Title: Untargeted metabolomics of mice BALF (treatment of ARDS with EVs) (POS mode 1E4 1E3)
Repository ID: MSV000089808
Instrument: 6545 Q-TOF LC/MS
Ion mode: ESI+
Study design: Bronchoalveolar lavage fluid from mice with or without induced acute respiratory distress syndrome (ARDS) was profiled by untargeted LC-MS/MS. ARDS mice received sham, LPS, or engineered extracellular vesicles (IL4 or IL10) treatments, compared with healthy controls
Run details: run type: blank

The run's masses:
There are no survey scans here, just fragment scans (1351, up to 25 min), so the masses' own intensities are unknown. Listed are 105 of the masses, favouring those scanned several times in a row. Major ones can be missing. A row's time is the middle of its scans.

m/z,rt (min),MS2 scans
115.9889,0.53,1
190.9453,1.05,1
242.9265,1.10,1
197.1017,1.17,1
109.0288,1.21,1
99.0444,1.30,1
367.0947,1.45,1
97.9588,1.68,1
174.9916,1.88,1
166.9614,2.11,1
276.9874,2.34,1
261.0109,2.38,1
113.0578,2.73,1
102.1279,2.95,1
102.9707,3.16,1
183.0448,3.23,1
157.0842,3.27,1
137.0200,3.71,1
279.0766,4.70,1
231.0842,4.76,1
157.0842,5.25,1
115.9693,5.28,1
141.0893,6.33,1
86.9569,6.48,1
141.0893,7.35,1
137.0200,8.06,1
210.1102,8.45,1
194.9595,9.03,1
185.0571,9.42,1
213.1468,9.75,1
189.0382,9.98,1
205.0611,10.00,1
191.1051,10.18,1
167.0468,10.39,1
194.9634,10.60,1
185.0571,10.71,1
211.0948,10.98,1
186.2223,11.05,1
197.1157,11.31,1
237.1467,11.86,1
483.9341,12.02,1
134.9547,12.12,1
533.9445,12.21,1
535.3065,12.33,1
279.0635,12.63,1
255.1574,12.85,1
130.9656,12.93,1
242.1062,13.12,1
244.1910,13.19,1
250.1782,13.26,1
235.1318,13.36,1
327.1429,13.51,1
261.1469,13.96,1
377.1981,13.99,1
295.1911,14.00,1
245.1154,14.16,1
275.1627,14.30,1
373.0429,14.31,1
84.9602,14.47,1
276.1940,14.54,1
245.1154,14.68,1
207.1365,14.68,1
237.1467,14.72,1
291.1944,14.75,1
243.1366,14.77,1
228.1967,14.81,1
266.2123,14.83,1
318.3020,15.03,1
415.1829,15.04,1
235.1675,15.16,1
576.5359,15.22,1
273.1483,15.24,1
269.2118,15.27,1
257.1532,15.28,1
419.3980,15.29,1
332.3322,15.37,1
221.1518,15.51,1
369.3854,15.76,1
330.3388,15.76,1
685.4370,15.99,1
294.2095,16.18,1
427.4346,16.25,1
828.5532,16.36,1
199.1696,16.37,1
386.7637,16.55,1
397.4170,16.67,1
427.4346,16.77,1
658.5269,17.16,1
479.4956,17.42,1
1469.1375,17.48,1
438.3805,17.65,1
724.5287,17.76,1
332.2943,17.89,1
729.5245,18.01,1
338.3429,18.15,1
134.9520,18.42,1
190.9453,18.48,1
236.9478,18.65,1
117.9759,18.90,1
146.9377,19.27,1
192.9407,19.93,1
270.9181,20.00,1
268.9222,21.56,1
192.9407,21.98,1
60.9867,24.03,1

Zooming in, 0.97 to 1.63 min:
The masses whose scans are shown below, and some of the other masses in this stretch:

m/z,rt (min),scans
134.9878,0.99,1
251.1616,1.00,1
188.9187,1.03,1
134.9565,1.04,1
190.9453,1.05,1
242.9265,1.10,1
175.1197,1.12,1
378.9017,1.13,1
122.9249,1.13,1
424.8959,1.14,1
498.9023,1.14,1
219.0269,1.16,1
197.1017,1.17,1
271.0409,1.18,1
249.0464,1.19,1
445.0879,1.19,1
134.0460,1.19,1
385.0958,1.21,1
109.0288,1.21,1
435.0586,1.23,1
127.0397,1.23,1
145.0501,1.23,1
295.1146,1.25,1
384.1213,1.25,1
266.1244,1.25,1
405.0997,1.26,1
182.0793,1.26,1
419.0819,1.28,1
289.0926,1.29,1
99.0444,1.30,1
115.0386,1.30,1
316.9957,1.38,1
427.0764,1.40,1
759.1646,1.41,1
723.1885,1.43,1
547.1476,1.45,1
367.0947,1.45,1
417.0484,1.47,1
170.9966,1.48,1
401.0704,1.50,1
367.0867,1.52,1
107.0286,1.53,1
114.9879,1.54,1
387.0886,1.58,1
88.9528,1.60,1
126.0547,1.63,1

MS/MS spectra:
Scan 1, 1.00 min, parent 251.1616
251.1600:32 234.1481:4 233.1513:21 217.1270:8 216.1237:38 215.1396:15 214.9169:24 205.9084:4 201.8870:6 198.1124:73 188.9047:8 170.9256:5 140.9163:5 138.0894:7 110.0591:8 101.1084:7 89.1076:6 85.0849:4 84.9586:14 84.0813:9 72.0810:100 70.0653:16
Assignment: Likely formula C10H22N2O5 ([M+H]+, ion C10H23N2O5+). Estimated probability 0.94.
Ranked candidates for C10H22N2O5 [M+H]+:
- NCCCCNCC(=O)C(O)C(O)C(O)CO (in silico): 0.05
- NCCCCNC1C(O)OC(CO)C(O)C1O (in silico): 0.04
- NCCCCNCC1(O)OC(CO)C(O)C1O (in silico): 0.04
- NCCCCNC(C=O)C(O)C(O)C(O)CO (in silico): 0.03
- something else: 0.84
Annotated peaks:
- 70.0653: C4H8N+
- 72.0810: C4H10N+
- 84.0813: C5H10N+
- 89.1076: C4H13N2+
- 101.1084: C5H13N2+
- 110.0591: C6H8NO+
- 198.1124: C10H16NO3+
- 215.1396: C10H19N2O3+
- 216.1237: C10H18NO4+
- 233.1513: C10H21N2O4+
- 251.1600: precursor

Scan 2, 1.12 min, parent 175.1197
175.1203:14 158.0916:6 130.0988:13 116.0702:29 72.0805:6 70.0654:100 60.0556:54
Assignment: Level 2: Arginine | C6H14N4O2 | [M+H]+ | C(=N)(N)NCCCC(N)C(=O)O Isomers are not excluded.
Annotated peaks:
- 70.0654: C4H8N+
- 72.0805: C4H10N+
- 116.0702: C5H10NO2+ (piece *CCCC(N)C(=O)O)
- 130.0988: C5H12N3O+
- 158.0916: C6H12N3O2+
- 175.1203: precursor

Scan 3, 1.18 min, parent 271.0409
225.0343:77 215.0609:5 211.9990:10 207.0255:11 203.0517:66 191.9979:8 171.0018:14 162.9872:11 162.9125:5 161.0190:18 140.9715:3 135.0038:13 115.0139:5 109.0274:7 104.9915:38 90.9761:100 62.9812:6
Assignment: Tentative formulas, best first: C8H16O6PS+ 0.09. Losses from the precursor: CH2O2 to 225.0343, CH2O2 + H2O to 207.0255, C6H12O6 to 90.9761.

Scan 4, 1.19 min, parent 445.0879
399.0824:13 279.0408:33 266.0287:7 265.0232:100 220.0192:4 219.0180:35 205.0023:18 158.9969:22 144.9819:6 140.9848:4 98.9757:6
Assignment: Tentative formulas, best first: C24H17N2O5S+ 0.09. Losses from the precursor: CH2O2 to 399.0824, C6H12O6 to 265.0232.

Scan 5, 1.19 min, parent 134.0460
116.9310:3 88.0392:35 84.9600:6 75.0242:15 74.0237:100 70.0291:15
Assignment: Aspartic acid, NC(CC(=O)O)C(=O)O; C4H7NO4, [M+H]+. No standard was run. Estimated probability 0.92. Class: Carboxylic acids and derivatives.
Ranked candidates for C4H7NO4 [M+H]+:
- Aspartic acid, NC(CC(=O)O)C(=O)O: 0.92
- something else: 0.08
Annotated peaks:
- 70.0291: C3H4NO+
- 74.0237: C2H4NO2+
- 88.0392: C3H6NO2+

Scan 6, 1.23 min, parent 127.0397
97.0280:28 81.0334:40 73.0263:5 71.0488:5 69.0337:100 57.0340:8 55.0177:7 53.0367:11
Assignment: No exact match. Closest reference: Monomethyl glutaric acid, COC(=O)CCCC(=O)O ([M+H-H2O]+ 129.0546), shifted by -2.0157 (-H2). That gives C6H7O3+. The scaffold is a hypothesis.
Annotated peaks:
- 55.0177: C3H3O+
- 57.0340: C3H5O+
- 69.0337: C4H5O+
- 71.0488: C4H7O+
- 81.0334: C5H5O+
- 97.0280: C5H5O2+

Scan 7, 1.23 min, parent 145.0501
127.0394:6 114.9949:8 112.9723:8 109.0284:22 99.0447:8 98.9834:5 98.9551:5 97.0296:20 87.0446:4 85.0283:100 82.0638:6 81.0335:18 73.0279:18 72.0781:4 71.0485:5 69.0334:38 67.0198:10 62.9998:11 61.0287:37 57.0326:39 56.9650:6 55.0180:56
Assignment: Ion formula C6H9O4+; adduct and structure open. Estimated probability 1.00.
Annotated peaks:
- 55.0180: C3H3O+
- 57.0326: C3H5O+
- 61.0287: C2H5O2+
- 69.0334: C4H5O+
- 71.0485: C4H7O+
- 73.0279: C3H5O2+
- 81.0335: C5H5O+
- 85.0283: C4H5O2+
- 97.0296: C5H5O2+
- 99.0447: C5H7O2+
- 109.0284: C6H5O2+
- 127.0394: C6H7O3+

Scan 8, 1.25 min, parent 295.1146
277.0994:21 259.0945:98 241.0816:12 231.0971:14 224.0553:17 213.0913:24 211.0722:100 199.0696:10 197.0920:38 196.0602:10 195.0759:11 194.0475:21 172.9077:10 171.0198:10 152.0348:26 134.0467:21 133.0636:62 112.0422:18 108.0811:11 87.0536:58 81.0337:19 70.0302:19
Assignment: Likely formula C10H18N2O8 ([M+H]+, ion C10H19N2O8+). Estimated probability 0.92.
Ranked candidates for C10H18N2O8 [M+H]+:
- Fructose-asparagine, NC(=O)CC(NCC(=O)C(O)C(O)C(O)CO)C(=O)O: 0.30
- NC(=O)CC(NCC1(O)OCC(O)C(O)C1O)C(=O)O: 0.04
- NC(=O)CC(NC(C=O)C(O)C(O)C(O)CO)C(=O)O (in silico): 0.04
- something else: 0.62
Annotated peaks:
- 70.0302: C3H4NO+
- 81.0337: C5H5O+
- 108.0811: C7H10N+
- 133.0636: C9H9O+
- 152.0348: C7H6NO3+
- 195.0759: C9H11N2O3+
- 196.0602: C9H10NO4+
- 197.0920: C9H13N2O3+
- 199.0696: C8H11N2O4+
- 211.0722: C9H11N2O4+
- 224.0553: C10H10NO5+
- 231.0971: C9H15N2O5+
- 241.0816: C10H13N2O5+
- 259.0945: C10H15N2O6+

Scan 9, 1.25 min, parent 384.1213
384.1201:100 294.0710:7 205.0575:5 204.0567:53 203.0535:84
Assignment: Tentative formulas, best first: C17H23NO7P+ 0.42; C19H18N3O6+ 0.20. Losses from the precursor: C6H12O6 to 204.0567.

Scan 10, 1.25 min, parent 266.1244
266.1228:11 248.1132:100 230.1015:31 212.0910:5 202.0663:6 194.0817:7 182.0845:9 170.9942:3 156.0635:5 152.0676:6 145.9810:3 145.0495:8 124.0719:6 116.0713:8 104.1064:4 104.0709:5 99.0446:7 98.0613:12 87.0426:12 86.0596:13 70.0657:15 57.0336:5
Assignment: Likely formula C10H19NO7 ([M+H]+, ion C10H20NO7+). Estimated probability 0.95. Class: Carboxylic acids and derivatives.
Ranked candidates for C10H19NO7 [M+H]+:
- 1-[(3-carboxypropyl)amino]-1-deoxy-fructofuranose, O=C(O)CCCNCC1(O)OC(CO)C(O)C1O: 0.30
- O=C(O)CCCNCC1(O)OCC(O)C(O)C1O: 0.09
- O=C(O)CCCNC1C(O)OC(CO)C(O)C1O: 0.06
- O=C(O)CCCNCC(=O)C(O)C(O)C(O)CO: 0.04
- O=C(O)CCCNCC1OC(O)(CO)C(O)C1O: 0.03
- something else: 0.48
Annotated peaks:
- 57.0336: C3H5O+
- 70.0657: C4H8N+
- 86.0596: C4H8NO+
- 87.0426: C4H7O2+
- 98.0613: C5H8NO+
- 99.0446: C5H7O2+
- 104.0709: C4H10NO2+
- 104.1064: C5H14NO+
- 116.0713: C5H10NO2+
- 145.0495: C6H9O4+
- 194.0817: C10H12NO3+
- 212.0910: C10H14NO4+
- 230.1015: C10H16NO5+
- 248.1132: C10H18NO6+
- 266.1228: precursor

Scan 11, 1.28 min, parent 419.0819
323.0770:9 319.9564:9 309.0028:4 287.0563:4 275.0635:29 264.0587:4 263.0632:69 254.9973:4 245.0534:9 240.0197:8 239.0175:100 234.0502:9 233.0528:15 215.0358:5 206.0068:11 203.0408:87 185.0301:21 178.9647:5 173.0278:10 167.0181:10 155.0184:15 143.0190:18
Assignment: Tentative formulas, best first: C15H20N2O10P+ 0.09. Losses from the precursor: C6H12O6 to 239.0175.

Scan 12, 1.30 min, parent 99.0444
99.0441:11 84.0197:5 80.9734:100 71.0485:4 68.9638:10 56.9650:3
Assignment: Tentative composition C5H7O2+. Possibly formed in the source. Some main peaks are unassigned, so the spectrum may be mixed.

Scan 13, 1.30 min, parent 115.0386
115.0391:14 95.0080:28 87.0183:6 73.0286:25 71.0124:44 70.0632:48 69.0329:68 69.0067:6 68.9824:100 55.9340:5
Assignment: Losses from the precursor: C2H2O to 73.0286, CH2O2 to 69.0329.

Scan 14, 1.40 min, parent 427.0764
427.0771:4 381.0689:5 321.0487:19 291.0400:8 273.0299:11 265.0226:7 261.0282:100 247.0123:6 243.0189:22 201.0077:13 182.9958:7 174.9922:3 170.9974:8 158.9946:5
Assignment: Tentative formulas, best first: C16H19N4O6S2+ 0.13.

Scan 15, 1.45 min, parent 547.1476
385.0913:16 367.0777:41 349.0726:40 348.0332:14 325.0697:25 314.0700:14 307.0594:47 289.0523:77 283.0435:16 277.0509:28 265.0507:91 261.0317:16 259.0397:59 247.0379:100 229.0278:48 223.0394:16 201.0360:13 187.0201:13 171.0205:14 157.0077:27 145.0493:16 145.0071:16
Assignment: Ion formula C26H27O13+; adduct and structure open. A better scan would help confirm this. Estimated probability 0.97.
Annotated peaks:
- 145.0493: C6H9O4+
- 265.0507: C16H9O4+
- 277.0509: C17H9O4+
- 283.0435: C12H11O8+
- 307.0594: C18H11O5+
- 325.0697: C18H13O6+
- 349.0726: C20H13O6+
- 367.0777: C20H15O7+
- 385.0913: C20H17O8+

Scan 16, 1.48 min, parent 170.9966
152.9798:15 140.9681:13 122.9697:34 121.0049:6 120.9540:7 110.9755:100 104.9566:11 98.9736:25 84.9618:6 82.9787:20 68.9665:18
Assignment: Reads as inorganic or metal-containing ion. Estimated probability 0.80.

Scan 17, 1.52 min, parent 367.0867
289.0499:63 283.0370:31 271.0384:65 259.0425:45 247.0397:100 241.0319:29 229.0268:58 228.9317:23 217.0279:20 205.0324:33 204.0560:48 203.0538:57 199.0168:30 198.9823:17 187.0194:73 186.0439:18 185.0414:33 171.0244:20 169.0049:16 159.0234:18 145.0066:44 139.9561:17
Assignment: Tentative formulas, best first: C18H15N4O3S+ 0.22. Losses from the precursor: C6H10O5 to 205.0324.

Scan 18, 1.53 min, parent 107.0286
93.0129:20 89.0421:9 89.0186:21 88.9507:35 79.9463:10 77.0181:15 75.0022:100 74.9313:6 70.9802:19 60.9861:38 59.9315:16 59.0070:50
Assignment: Losses from the precursor: H2O to 89.0186, CH2O to 77.0181, CH4O to 75.0022, C2H6O to 60.9861.

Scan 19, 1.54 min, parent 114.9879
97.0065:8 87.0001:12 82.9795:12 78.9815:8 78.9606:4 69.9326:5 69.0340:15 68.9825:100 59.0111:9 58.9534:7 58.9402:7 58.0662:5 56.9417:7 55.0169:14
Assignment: Reads as inorganic or metal-containing ion. Estimated probability 0.80.

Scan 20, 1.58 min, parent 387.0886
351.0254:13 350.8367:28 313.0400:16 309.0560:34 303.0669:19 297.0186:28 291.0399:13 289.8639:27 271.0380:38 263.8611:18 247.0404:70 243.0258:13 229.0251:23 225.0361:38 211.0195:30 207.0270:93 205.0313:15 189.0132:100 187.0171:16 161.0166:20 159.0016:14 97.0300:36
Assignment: Losses from the precursor: C6H10O5 to 225.0361, C6H12O6 to 207.0270.

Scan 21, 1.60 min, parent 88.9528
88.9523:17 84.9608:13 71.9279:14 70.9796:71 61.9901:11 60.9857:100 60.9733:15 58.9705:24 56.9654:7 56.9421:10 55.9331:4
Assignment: Reads as inorganic or metal-containing ion. Estimated probability 0.80.

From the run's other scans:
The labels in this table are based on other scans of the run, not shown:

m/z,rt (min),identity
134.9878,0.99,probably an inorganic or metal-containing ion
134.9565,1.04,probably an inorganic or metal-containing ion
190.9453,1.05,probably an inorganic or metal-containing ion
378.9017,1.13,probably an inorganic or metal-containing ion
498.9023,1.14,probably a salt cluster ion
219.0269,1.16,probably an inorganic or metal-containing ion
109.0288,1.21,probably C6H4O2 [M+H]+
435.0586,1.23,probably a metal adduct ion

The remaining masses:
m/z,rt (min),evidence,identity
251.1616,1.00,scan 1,probably C10H22N2O5 [M+H]+
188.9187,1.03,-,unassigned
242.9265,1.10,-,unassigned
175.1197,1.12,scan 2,"putatively Arginine, C6H14N4O2 [M+H]+"
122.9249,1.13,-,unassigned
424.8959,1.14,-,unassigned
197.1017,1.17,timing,probably [M+Na]+ of the molecule that gives 175.1197 (putatively Arginine)
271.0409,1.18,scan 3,unassigned
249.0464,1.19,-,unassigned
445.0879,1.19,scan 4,unassigned
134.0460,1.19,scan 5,"Aspartic acid, C4H7NO4 [M+H]+"
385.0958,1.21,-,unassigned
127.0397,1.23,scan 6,C6H7O3+
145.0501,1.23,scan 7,C6H9O4+
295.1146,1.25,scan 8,probably C10H18N2O8 [M+H]+
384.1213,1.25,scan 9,unassigned
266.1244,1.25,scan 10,probably C10H19NO7 [M+H]+
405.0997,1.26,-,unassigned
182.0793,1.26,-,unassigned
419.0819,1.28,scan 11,unassigned
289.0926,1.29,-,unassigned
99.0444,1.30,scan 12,tentatively C5H7O2+ (the spectrum may be mixed)
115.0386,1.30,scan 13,unassigned
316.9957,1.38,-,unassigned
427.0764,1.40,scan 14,unassigned
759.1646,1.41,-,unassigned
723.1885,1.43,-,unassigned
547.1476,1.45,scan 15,probably C26H27O13+
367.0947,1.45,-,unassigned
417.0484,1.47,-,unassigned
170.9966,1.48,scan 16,probably an inorganic or metal-containing ion
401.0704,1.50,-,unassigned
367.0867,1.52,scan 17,unassigned
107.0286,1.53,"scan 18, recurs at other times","unassigned (perhaps background, or a peak's tail)"
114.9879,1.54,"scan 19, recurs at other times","probably an inorganic or metal-containing ion (perhaps background, or a peak's tail)"
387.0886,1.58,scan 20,unassigned
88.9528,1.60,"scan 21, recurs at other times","probably an inorganic or metal-containing ion (perhaps background, or a peak's tail)"
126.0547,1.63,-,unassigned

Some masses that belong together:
- At 1.12 min, 2 masses probably come from one molecule, putatively Arginine (C6H14N4O2): 175.1197 [M+H]+ and 197.1017 [M+Na]+.